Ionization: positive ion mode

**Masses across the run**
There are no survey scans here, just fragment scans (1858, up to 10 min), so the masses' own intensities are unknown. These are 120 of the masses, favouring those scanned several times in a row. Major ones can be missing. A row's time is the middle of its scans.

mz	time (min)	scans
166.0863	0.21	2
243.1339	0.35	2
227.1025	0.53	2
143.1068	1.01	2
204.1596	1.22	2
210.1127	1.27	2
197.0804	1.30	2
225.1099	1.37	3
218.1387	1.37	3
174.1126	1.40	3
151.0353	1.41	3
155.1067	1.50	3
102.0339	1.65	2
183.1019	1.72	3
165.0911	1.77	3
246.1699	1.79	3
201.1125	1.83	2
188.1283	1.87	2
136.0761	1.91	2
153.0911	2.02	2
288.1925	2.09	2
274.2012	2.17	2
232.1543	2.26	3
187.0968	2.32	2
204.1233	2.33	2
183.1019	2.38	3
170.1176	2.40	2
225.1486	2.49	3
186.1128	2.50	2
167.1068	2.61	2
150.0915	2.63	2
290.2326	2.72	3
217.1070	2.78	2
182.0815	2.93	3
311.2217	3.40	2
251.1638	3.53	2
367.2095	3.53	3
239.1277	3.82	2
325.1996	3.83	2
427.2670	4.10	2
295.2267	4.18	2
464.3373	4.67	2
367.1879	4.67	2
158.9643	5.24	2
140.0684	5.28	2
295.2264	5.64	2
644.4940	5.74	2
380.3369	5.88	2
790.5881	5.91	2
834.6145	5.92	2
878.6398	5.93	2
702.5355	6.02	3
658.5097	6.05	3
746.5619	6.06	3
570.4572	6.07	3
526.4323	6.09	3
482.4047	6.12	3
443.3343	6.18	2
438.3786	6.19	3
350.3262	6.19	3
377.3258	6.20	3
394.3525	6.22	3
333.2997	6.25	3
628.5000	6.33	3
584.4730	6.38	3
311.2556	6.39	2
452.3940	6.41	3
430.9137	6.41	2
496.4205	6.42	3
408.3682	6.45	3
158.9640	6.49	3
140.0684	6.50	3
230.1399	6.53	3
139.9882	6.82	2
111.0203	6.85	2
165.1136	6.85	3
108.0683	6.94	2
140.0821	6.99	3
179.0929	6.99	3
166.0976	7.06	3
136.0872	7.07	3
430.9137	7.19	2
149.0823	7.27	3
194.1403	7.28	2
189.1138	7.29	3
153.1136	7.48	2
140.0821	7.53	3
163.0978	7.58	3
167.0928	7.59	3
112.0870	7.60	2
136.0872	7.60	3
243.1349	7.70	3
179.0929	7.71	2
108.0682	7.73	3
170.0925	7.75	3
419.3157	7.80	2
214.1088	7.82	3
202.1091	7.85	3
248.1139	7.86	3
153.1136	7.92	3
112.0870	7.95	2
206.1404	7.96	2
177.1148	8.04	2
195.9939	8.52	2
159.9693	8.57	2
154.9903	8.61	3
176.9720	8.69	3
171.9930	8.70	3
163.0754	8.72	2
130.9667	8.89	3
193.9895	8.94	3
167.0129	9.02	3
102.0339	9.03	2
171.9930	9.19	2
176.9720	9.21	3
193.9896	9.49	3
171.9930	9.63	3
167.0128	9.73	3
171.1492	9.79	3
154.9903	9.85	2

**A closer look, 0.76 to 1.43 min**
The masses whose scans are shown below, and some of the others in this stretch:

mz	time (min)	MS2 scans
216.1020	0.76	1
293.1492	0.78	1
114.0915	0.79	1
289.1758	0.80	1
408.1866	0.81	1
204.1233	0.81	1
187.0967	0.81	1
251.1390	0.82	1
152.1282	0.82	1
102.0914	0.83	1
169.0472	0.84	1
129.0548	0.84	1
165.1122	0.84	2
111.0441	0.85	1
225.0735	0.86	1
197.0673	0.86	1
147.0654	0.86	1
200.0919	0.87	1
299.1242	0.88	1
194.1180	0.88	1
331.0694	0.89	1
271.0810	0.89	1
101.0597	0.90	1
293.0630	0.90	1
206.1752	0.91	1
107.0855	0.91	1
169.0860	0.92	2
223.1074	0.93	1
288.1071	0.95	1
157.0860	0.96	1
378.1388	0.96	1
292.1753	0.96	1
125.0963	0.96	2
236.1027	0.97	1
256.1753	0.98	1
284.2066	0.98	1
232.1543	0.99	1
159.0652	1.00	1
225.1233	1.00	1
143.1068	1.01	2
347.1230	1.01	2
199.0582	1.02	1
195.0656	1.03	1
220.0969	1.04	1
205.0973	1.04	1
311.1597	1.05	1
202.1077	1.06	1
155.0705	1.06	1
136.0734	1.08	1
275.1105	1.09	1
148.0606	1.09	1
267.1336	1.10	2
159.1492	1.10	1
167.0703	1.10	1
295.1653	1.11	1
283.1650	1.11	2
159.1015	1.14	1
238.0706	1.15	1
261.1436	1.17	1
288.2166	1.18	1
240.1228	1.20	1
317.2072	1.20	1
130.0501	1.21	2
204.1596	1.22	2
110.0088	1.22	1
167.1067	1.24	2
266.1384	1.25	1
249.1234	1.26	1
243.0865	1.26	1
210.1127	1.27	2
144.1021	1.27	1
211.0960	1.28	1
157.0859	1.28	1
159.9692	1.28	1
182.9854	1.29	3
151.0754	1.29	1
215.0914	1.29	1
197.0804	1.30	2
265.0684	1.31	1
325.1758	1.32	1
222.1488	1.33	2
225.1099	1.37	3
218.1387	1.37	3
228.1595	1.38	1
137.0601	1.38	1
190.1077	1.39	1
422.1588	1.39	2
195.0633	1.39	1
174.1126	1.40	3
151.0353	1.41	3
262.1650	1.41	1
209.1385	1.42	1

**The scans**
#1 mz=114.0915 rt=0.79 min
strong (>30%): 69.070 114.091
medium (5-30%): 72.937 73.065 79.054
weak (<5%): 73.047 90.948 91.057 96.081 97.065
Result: Ion formula C6H12NO+; adduct and structure open.
Peaks: 114.091 C6H12NO+ precursor | 97.065 C6H9O+ (loss of NH3) | 96.081 C6H10N+ (loss of H2O) | 79.054 C6H7+ (loss of H2O + NH3) | 73.065 C4H9O+ (loss of C2H3N) | 69.070 C5H9+ (loss of CH3NO)

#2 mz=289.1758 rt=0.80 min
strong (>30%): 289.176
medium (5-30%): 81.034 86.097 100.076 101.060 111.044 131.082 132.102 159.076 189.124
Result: Ion formula C13H25N2O5+; adduct and structure open. Likely class: Carboxylic acids and derivatives.
Peaks: 289.176 C13H25N2O5+ precursor | 189.124 C8H17N2O3+ | 159.076 C6H11N2O3+ | 132.102 C6H14NO2+ | 131.082 C5H11N2O2+ | 111.044 C6H7O2+ | 101.060 C5H9O2+ | 100.076 C5H10NO+ | 86.097 C5H12N+ | 81.034 C5H5O+

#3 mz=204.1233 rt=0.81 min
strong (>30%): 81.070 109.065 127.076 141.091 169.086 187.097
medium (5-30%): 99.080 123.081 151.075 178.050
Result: Ion formula C9H18NO4+; adduct and structure open.
Peaks: 187.097 C9H15O4+ (loss of NH3) | 169.086 C9H13O3+ (loss of H2O + NH3) | 151.075 C9H11O2+ (loss of 2 H2O + NH3) | 141.091 C8H13O2+ (loss of CH5NO2) | 127.076 C7H11O2+ (loss of C2H7NO2) | 123.081 C8H11O+ | 109.065 C7H9O+ | 99.080 C6H11O+ | 81.070 C6H9+

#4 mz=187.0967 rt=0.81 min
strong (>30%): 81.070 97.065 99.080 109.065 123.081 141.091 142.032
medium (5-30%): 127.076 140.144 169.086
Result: Ion formula C9H15O4+; adduct and structure open.
Peaks: 169.086 C9H13O3+ (loss of H2O) | 141.091 C8H13O2+ (loss of CH2O2) | 127.076 C7H11O2+ (loss of C2H4O2) | 123.081 C8H11O+ (loss of CH2O2 + H2O) | 109.065 C7H9O+ (loss of C2H6O3) | 99.080 C6H11O+ (loss of C3H4O3) | 97.065 C6H9O+ (loss of C3H6O3) | 81.070 C6H9+

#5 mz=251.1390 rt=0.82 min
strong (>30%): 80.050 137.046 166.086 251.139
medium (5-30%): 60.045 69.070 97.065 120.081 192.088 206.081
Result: Ion formula C13H19N2O3+; adduct and structure open.
Peaks: 251.139 C13H19N2O3+ precursor | 206.081 C11H12NO3+ (loss of C2H7N) | 166.086 C9H12NO2+ (loss of C4H7NO) | 120.081 C8H10N+ | 97.065 C6H9O+ | 80.050 C5H6N+ | 69.070 C5H9+ | 60.045 C2H6NO+

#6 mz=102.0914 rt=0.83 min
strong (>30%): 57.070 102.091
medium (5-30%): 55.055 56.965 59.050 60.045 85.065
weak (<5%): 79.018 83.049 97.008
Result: Ion formula C5H12NO+; adduct and structure open.
Peaks: 102.091 C5H12NO+ precursor | 85.065 C5H9O+ (loss of NH3) | 60.045 C2H6NO+ (loss of C3H6) | 59.050 C3H7O+ (loss of C2H5N) | 57.070 C4H9+ (loss of CH3NO) | 55.055 C4H7+ (loss of CH5NO)

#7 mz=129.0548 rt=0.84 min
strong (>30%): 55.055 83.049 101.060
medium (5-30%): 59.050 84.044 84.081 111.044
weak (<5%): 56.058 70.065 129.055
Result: Ion formula C6H9O3+; adduct and structure open. May be an in-source fragment.
Peaks: 129.055 C6H9O3+ precursor | 111.044 C6H7O2+ (loss of H2O) | 101.060 C5H9O2+ (loss of CO) | 83.049 C5H7O+ (loss of CH2O2) | 59.050 C3H7O+ (loss of C3H2O2) | 55.055 C4H7+ (loss of C2H2O3)

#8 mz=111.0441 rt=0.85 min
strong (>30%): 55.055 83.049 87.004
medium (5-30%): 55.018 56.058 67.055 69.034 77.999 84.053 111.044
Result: Ion formula C6H7O2+; adduct and structure open. May be an in-source fragment.
Peaks: 111.044 C6H7O2+ precursor | 83.049 C5H7O+ (loss of CO) | 69.034 C4H5O+ (loss of C2H2O) | 67.055 C5H7+ (loss of CO2) | 55.055 C4H7+ (loss of C2O2) | 55.018 C3H3O+ (loss of C3H4O)

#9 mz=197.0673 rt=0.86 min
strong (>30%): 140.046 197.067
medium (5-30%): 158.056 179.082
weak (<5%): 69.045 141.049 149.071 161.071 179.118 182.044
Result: C7H9N4O3+; most likely C7H8N4O3 as [M+H]+. No structure assigned.
Candidates for C7H8N4O3 [M+H]+, with the chance of each: 1,7-dimethyluric acid, Cn1c(=O)[nH]c2[nH]c(=O)n(C)c2c1=O, p=28% | 1,9-dimethyluric acid, Cn1c(=O)[nH]c2c([nH]c(=O)n2C)c1=O, p=4% | 1,3-dimethyluric acid, Cn1c(=O)c2[nH]c(=O)[nH]c2n(C)c1=O, p=4% | none of these, p=64%
Peaks: 197.067 C7H9N4O3+ precursor | 158.056 C5H8N3O3+ (loss of C2HN) | 140.046 C5H6N3O2+ (loss of C2H3NO)

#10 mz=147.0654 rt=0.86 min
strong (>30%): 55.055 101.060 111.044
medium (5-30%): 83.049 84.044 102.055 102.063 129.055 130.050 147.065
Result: C6H10O4, seen as [M+H]+. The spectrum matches adipic acid, C(CCC(=O)O)CC(=O)O (MSI level 2). Stereochemistry is not determined.
Peaks: 147.065 C6H11O4+ precursor | 129.055 C6H9O3+ (loss of H2O) | 111.044 C6H7O2+ (loss of 2 H2O) | 101.060 C5H9O2+ (loss of CH2O2) | 83.049 C5H7O+ (loss of CH2O2 + H2O) | 55.055 C4H7+ (loss of C2H4O4)

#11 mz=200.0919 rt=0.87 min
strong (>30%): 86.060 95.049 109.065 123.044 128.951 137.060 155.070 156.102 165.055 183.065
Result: Ion formula C9H14NO4+; adduct and structure open.
Peaks: 183.065 C9H11O4+ (loss of NH3) | 165.055 C9H9O3+ (loss of H2O + NH3) | 156.102 C8H14NO2+ (loss of CO2) | 155.070 C8H11O3+ (loss of CH3NO) | 137.060 C8H9O2+ (loss of CH5NO2) | 123.044 C7H7O2+ (loss of C2H7NO2) | 109.065 C7H9O+ (loss of C2H5NO3) | 95.049 C6H7O+ | 86.060 C4H8NO+

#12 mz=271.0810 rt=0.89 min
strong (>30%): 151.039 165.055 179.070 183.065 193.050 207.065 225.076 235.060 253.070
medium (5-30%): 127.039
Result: Ion formula C12H15O7+; adduct and structure open.
Peaks: 253.070 C12H13O6+ (loss of H2O) | 235.060 C12H11O5+ (loss of 2 H2O) | 225.076 C11H13O5+ (loss of CH2O2) | 207.065 C11H11O4+ (loss of CH2O2 + H2O) | 193.050 C10H9O4+ (loss of C2H6O3) | 183.065 C9H11O4+ (loss of C3H4O3) | 179.070 C10H11O3+ (loss of C2H4O4) | 165.055 C9H9O3+ | 151.039 C8H7O3+ | 127.039 C6H7O3+

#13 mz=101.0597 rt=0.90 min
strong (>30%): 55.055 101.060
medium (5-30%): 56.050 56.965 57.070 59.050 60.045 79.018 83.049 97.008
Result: Ion formula C5H9O2+; adduct and structure open. May be an in-source fragment.
Peaks: 101.060 C5H9O2+ precursor | 83.049 C5H7O+ (loss of H2O) | 59.050 C3H7O+ (loss of C2H2O) | 57.070 C4H9+ (loss of CO2) | 55.055 C4H7+ (loss of CH2O2)

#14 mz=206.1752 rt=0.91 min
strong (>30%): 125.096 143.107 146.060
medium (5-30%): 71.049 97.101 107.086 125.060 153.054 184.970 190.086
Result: Ion formula C10H24NO3+; adduct and structure open.
Peaks: 143.107 C8H15O2+ | 125.096 C8H13O+ | 107.086 C8H11+ | 97.101 C7H13+ | 71.049 C4H7O+

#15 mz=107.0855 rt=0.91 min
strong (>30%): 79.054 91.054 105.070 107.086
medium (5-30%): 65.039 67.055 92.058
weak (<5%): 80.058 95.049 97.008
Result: Ion formula C8H11+; adduct and structure open.
Candidates for C8H12O [M+H-H2O]+, with the chance of each: 2,5-dimethylcyclohexa-2,4-dien-1-ol, CC1=CC=C(C)C(O)C1, p=7% | 1,5-dimethylcyclohexa-2,4-dien-1-ol, CC1=CC=CC(C)(O)C1, p=6% | 1,4-dimethylcyclohexa-2,4-dien-1-ol, CC1=CCC(C)(O)C=C1, p=5% | none of these, p=82%
Peaks: 107.086 C8H11+ precursor | 91.054 C7H7+ (loss of CH4) | 79.054 C6H7+ (loss of C2H4) | 67.055 C5H7+ (loss of C3H4) | 65.039 C5H5+ (loss of C3H6)

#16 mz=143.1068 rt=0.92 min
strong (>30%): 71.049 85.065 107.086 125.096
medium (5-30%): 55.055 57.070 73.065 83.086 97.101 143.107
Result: Ion formula C8H15O2+; adduct and structure open.
Peaks: 143.107 C8H15O2+ precursor | 125.096 C8H13O+ (loss of H2O) | 107.086 C8H11+ (loss of 2 H2O) | 97.101 C7H13+ (loss of CH2O2) | 85.065 C5H9O+ (loss of C3H6O) | 83.086 C6H11+ (loss of C2H4O2) | 73.065 C4H9O+ (loss of C4H6O) | 71.049 C4H7O+ (loss of C4H8O) | 57.070 C4H9+ (loss of C4H6O2) | 55.055 C4H7+ (loss of C4H8O2)

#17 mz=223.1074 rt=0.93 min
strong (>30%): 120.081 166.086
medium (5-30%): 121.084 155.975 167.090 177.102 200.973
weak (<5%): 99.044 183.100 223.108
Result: C11H14N2O3, seen as [M+H]+. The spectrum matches Glycyl-L-phenylalanine, NCC(=O)NC(Cc1ccccc1)C(=O)O (MSI level 2).
Peaks: 223.108 C11H15N2O3+ precursor | 177.102 C10H13N2O+ (loss of CH2O2) | 166.086 C9H12NO2+ from *NC(Cc1ccccc1)C(=O)O | 120.081 C8H10N+ phenylalanine immonium

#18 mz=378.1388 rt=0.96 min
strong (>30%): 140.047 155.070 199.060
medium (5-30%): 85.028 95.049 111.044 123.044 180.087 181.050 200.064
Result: Glucosyringic acid, COc1cc(C(=O)O)cc(OC)c1OC1OC(CO)C(O)C(O)C1O or a close isomer (C15H20O10, [M+NH4]+). Likely class: Tannins.
Candidates for C15H20O10 [M+NH4]+, with the chance of each: Glucosyringic acid, COc1cc(C(=O)O)cc(OC)c1OC1OC(CO)C(O)C(O)C1O, p=40% | Benzoic acid + 1O, 2MeO, O-Hex, COc1cc(C(=O)OC2OC(CO)C(O)C(O)C2O)cc(OC)c1O, p=12% | none of these, p=48%
Peaks: 199.060 C9H11O5+ | 181.050 C9H9O4+ | 180.087 C6H14NO5+ | 155.070 C8H11O3+ | 140.047 C7H8O3+• | 123.044 C7H7O2+ | 111.044 C6H7O2+ | 95.049 C6H7O+ | 85.028 C4H5O2+

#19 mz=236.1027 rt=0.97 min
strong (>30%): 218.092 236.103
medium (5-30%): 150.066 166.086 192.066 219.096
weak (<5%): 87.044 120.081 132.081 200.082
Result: C11H14N3O3+; most likely C11H13N3O3 as [M+H]+. No structure assigned.
Candidates for C11H13N3O3 [M+H]+, with the chance of each: 4-[(2-oxo-1,3-dihydrobenzimidazol-5-yl)amino]butanoic acid, O=C(O)CCCNc1ccc2[nH]c(=O)[nH]c2c1, p=49% | none of these, p=51%
Peaks: 236.103 C11H14N3O3+ precursor | 218.092 C11H12N3O2+ (loss of H2O) | 192.066 C10H10NO3+ (loss of CH4N2) | 166.086 C9H12NO2+ (loss of C2H2N2O) | 150.066 C7H8N3O+ (loss of C4H6O2) | 120.081 C8H10N+ | 87.044 C4H7O2+

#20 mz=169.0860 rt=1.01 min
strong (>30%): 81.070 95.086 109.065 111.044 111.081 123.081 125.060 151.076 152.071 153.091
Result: Level 4: C9H13O3+.
Peaks: 151.076 C9H11O2+ (loss of H2O) | 125.060 C7H9O2+ (loss of C2H4O) | 123.081 C8H11O+ (loss of CH2O2) | 111.081 C7H11O+ (loss of C2H2O2) | 111.044 C6H7O2+ (loss of C3H6O) | 109.065 C7H9O+ (loss of C2H4O2) | 95.086 C7H11+ (loss of C2H2O3) | 81.070 C6H9+ (loss of C3H4O3)

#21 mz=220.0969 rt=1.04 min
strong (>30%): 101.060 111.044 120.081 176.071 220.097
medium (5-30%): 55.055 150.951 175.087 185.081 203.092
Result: Ion formula C12H14NO3+; adduct and structure open.
Peaks: 220.097 C12H14NO3+ precursor | 176.071 C10H10NO2+ (loss of C2H4O) | 120.081 C8H10N+ | 111.044 C6H7O2+ | 101.060 C5H9O2+ | 55.055 C4H7+

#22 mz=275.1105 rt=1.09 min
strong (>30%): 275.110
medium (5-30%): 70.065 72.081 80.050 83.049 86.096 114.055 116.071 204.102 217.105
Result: Small ions: 116.071 C5H10NO2+, 114.055 C5H8NO2+, 86.096 C5H12N+, 83.049 C5H7O+, 80.050 C5H6N+, 72.081 C4H10N+, 70.065 C4H8N+. Possible markers: 86.096 (leucine or isoleucine immonium), 70.065 (proline immonium). Formula: undetermined. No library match.

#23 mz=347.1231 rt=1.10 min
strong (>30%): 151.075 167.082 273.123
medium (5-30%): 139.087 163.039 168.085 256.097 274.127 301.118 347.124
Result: C17H19N2O6+; most likely C17H18N2O6 as [M+H]+. No structure assigned.
Peaks: 347.124 C17H19N2O6+ precursor | 301.118 C16H17N2O4+ (loss of CH2O2) | 273.123 C15H17N2O3+ (loss of C2H2O3) | 256.097 C15H14NO3+ (loss of C2H5NO3) | 167.082 C8H11N2O2+ | 163.039 C9H7O3+ | 151.075 C9H11O2+ | 139.087 C7H11N2O+

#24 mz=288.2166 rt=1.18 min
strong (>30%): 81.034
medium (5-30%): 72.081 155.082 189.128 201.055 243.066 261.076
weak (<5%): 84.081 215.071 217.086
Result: Ion formula probably C15H30NO4+.
Peaks: 189.128 C13H17O+ | 84.081 C5H10N+ | 81.034 C5H5O+ | 72.081 C4H10N+

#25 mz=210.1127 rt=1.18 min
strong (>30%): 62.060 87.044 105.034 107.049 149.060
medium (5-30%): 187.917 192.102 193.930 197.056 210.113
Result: Ion formula C11H16NO3+; adduct and structure open.
Candidates for C11H15NO3 [M+H]+, with the chance of each: NCCOC(=O)CCc1ccccc1O, p=6% | N-(2-hydroxyethyl)-3-(4-hydroxyphenyl)propanamide, O=C(CCc1ccc(O)cc1)NCCO, p=5% | N-(2-hydroxyethyl)-3-(2-hydroxyphenyl)propanamide, O=C(CCc1ccccc1O)NCCO, p=4% | none of these, p=85%
Peaks: 210.113 C11H16NO3+ precursor | 192.102 C11H14NO2+ (loss of H2O) | 149.060 C9H9O2+ (loss of C2H7NO) | 107.049 C7H7O+ | 105.034 C7H5O+ | 87.044 C4H7O2+ | 62.060 C2H8NO+

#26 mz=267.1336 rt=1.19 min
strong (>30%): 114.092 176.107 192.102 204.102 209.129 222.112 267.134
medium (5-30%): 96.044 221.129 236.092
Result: C13H19N2O4+; most likely C13H18N2O4 as [M+H]+. No structure assigned.
Peaks: 267.134 C13H19N2O4+ precursor | 236.092 C12H14NO4+ (loss of CH5N) | 222.112 C12H16NO3+ (loss of CH3NO) | 221.129 C12H17N2O2+ (loss of CH2O2) | 209.129 C11H17N2O2+ (loss of C2H2O2) | 204.102 C12H14NO2+ (loss of CH5NO2) | 192.102 C11H14NO2+ (loss of C2H5NO2) | 176.107 C11H14NO+ (loss of C2H5NO3) | 114.092 C6H12NO+ | 96.044 C5H6NO+

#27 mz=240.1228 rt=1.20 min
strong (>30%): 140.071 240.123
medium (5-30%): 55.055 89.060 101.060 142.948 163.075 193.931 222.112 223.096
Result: Ion formula probably C12H18NO4+.
Peaks: 240.123 C12H18NO4+ precursor | 223.096 C12H15O4+ (loss of NH3) | 222.112 C12H16NO3+ (loss of H2O) | 163.075 C10H11O2+ (loss of C2H7NO2) | 140.071 C7H10NO2+ | 101.060 C5H9O2+ | 89.060 C4H9O2+ | 55.055 C4H7+

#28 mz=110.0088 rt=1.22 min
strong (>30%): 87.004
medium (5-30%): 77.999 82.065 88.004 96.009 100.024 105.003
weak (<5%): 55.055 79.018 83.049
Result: Probably not a sample metabolite as such: magnesium adduct ion, MgC3H4NO2+.

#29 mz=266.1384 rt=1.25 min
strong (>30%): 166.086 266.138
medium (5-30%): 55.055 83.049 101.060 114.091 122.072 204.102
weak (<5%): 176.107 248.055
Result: Ion formula probably C14H20NO4+.
Peaks: 266.138 C14H20NO4+ precursor | 204.102 C12H14NO2+ (loss of C2H6O2) | 176.107 C11H14NO+ (loss of C3H6O3) | 166.086 C9H12NO2+ | 114.091 C6H12NO+ | 101.060 C5H9O2+ | 83.049 C5H7O+ | 55.055 C4H7+

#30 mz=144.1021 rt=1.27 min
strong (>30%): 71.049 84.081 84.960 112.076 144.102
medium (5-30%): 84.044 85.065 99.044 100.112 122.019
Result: Ion formula probably C7H14NO2+.
Peaks: 144.102 C7H14NO2+ precursor | 112.076 C6H10NO+ (loss of CH4O) | 100.112 C6H14N+ (loss of CO2) | 99.044 C5H7O2+ (loss of C2H7N) | 85.065 C5H9O+ (loss of C2H5NO) | 84.081 C5H10N+ (loss of C2H4O2) | 84.044 C4H6NO+ (loss of C3H8O) | 71.049 C4H7O+ (loss of C3H7NO)

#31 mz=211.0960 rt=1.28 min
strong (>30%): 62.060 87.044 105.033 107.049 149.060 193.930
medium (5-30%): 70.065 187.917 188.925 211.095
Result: Small ions: 107.049 C7H7O+, 87.044 C4H7O2+, 70.065 C4H8N+, 62.060 C2H8NO+. Possible markers: 70.065 (proline immonium). Formula: undetermined. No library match.

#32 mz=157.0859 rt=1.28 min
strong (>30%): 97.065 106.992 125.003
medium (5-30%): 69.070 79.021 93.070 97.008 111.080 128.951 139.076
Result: C8H13O3+; most likely C8H12O3 as [M+H]+. No structure assigned.
Peaks: 139.076 C8H11O2+ (loss of H2O) | 111.080 C7H11O+ (loss of CH2O2) | 97.065 C6H9O+ (loss of C2H4O2) | 93.070 C7H9+ (loss of CH2O2 + H2O) | 69.070 C5H9+ (loss of C3H4O3)

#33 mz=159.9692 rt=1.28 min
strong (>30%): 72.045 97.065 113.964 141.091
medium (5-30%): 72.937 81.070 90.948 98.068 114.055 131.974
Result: Reads as inorganic or metal-containing ion.

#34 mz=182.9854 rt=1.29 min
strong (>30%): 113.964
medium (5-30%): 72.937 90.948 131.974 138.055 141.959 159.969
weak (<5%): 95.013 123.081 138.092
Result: Reads as inorganic or metal-containing ion.

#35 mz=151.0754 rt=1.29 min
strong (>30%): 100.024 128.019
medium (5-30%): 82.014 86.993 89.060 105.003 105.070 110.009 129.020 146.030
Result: Ion formula C9H11O2+; adduct and structure open. Much of the strong signal is not assigned to this ion.

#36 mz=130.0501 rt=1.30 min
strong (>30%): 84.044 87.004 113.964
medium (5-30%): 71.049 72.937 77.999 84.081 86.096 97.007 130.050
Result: C5H8NO3+; most likely C5H7NO3 as [M+H]+. No structure assigned. Much of the strong signal is not assigned to this ion.

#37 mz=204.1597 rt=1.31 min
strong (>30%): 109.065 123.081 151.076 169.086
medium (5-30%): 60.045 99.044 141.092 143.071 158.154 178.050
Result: Ion formula probably C10H22NO3+.

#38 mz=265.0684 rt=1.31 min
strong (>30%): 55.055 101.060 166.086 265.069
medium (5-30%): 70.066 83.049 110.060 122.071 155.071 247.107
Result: Ion formula probably C11H14NaO6+. Another ion of the same compound would help confirm this.

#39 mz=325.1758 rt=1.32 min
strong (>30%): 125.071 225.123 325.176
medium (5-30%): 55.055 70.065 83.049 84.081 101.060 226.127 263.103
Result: C16H25N2O5+; most likely C16H24N2O5 as [M+H]+. No structure assigned. A better scan would help confirm this.
Peaks: 325.176 C16H25N2O5+ precursor | 263.103 C13H15N2O4+ | 225.123 C11H17N2O3+ | 125.071 C6H9N2O+ | 101.060 C5H9O2+ | 84.081 C5H10N+ | 83.049 C5H7O+ | 70.065 C4H8N+ | 55.055 C4H7+

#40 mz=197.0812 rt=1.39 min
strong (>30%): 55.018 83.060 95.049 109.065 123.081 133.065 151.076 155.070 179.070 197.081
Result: Ion formula C10H13O4+; adduct and structure open.
Peaks: 197.081 C10H13O4+ precursor | 179.070 C10H11O3+ (loss of H2O) | 155.070 C8H11O3+ (loss of C2H2O) | 151.076 C9H11O2+ (loss of CH2O2) | 133.065 C9H9O+ (loss of CH2O2 + H2O) | 123.081 C8H11O+ (loss of C2H2O3) | 109.065 C7H9O+ (loss of C3H4O3) | 95.049 C6H7O+ | 55.018 C3H3O+

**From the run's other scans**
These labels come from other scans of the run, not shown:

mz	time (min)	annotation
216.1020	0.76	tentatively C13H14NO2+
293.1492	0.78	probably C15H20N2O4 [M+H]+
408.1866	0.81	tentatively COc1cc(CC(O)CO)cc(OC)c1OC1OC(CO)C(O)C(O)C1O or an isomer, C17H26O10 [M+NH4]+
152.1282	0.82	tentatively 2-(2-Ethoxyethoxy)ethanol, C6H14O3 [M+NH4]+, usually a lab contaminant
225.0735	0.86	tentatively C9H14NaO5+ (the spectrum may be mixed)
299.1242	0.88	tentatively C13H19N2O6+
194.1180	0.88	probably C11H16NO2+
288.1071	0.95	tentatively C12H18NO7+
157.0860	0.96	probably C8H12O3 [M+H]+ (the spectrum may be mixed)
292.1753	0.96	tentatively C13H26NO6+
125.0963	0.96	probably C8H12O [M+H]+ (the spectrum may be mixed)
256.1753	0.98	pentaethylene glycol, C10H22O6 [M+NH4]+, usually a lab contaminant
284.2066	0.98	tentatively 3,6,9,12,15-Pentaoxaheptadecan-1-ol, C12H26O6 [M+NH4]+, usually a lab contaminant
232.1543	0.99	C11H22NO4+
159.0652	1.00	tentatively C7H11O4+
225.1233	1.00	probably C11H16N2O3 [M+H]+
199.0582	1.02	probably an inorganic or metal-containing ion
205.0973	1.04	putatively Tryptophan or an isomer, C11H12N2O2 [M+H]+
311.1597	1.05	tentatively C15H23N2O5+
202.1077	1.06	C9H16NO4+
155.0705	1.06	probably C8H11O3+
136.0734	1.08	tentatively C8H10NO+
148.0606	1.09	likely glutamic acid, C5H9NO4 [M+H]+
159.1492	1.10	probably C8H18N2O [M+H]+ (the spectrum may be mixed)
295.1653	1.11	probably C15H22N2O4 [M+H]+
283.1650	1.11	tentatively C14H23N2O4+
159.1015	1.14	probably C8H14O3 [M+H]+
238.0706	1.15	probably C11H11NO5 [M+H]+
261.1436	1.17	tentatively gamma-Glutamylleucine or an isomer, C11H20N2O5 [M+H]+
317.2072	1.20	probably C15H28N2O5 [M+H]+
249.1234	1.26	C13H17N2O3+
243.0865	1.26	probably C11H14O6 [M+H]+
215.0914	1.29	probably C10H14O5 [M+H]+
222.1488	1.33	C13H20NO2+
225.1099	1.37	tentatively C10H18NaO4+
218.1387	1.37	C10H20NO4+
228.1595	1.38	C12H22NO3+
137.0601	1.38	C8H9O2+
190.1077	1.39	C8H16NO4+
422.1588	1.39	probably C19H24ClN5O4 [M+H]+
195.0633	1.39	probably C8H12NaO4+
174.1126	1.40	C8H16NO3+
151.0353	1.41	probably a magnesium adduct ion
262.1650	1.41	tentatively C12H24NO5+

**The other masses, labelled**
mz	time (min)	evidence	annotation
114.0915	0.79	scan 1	C6H12NO+
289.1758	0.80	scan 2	C13H25N2O5+
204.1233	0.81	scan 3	C9H18NO4+
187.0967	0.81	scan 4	C9H15O4+
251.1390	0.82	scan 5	C13H19N2O3+
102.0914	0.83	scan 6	C5H12NO+
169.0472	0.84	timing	probably [M+Na]+ of the molecule that gives 147.0654 (putatively adipic acid)
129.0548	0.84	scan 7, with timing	probably [M+H-H2O]+ of the molecule that gives 147.0654 (putatively adipic acid)
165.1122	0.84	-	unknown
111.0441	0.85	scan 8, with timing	probably [M+H-2H2O]+ of the molecule that gives 147.0654 (putatively adipic acid)
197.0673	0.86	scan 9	probably C7H8N4O3 [M+H]+
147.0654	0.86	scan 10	putatively adipic acid, C6H10O4 [M+H]+
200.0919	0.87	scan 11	C9H14NO4+
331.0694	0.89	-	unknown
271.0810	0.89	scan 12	C12H15O7+
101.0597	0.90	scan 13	C5H9O2+
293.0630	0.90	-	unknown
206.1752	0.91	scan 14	C10H24NO3+
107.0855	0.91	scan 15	C8H11+
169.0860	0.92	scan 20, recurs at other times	C9H13O3+ (perhaps background, or a peak's tail)
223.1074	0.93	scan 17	putatively Glycyl-L-phenylalanine, C11H14N2O3 [M+H]+
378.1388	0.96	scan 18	Glucosyringic acid or an isomer, C15H20O10 [M+NH4]+
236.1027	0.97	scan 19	probably C11H13N3O3 [M+H]+
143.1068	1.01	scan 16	C8H15O2+
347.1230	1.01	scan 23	probably C17H18N2O6 [M+H]+
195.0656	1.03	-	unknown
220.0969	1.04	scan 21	C12H14NO3+
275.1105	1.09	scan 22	unknown
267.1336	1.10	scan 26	probably C13H18N2O4 [M+H]+
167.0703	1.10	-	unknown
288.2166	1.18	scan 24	tentatively C15H30NO4+
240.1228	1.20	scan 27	tentatively C12H18NO4+
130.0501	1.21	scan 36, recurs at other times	probably C5H7NO3 [M+H]+ (the spectrum may be mixed) (perhaps background, or a peak's tail)
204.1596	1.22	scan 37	tentatively C10H22NO3+
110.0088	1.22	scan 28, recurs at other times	probably a magnesium adduct ion (perhaps background, or a peak's tail)
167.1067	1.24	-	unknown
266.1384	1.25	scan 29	tentatively C14H20NO4+
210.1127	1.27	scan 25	C11H16NO3+
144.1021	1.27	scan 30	tentatively C7H14NO2+
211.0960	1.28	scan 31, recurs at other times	unknown (perhaps background, or a peak's tail)
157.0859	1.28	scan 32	probably C8H12O3 [M+H]+
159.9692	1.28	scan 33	probably an inorganic or metal-containing ion
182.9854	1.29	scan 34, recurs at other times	probably an inorganic or metal-containing ion (perhaps background, or a peak's tail)
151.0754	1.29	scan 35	probably C9H11O2+ (the spectrum may be mixed)
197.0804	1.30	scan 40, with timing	probably [M+H-H2O]+ of the molecule that gives 215.0914 (C10H14O5)
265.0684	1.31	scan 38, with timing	probably [M+Na]+ of the molecule that gives 243.0865 (C11H14O6)
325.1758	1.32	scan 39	probably C16H24N2O5 [M+H]+
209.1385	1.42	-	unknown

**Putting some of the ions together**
- At 0.86 min, 4 masses probably come from one molecule, putatively adipic acid (C6H10O4): 147.0654 [M+H]+, 169.0472 [M+Na]+, 129.0548 [M+H-H2O]+ and 111.0441 [M+H-2H2O]+.
- At 1.26 min, 2 masses probably come from one molecule, C11H14O6: 243.0865 [M+H]+ and 265.0684 [M+Na]+.
- At 1.29 min, 2 masses probably come from one molecule, C10H14O5: 215.0914 [M+H]+ and 197.0804 [M+H-H2O]+.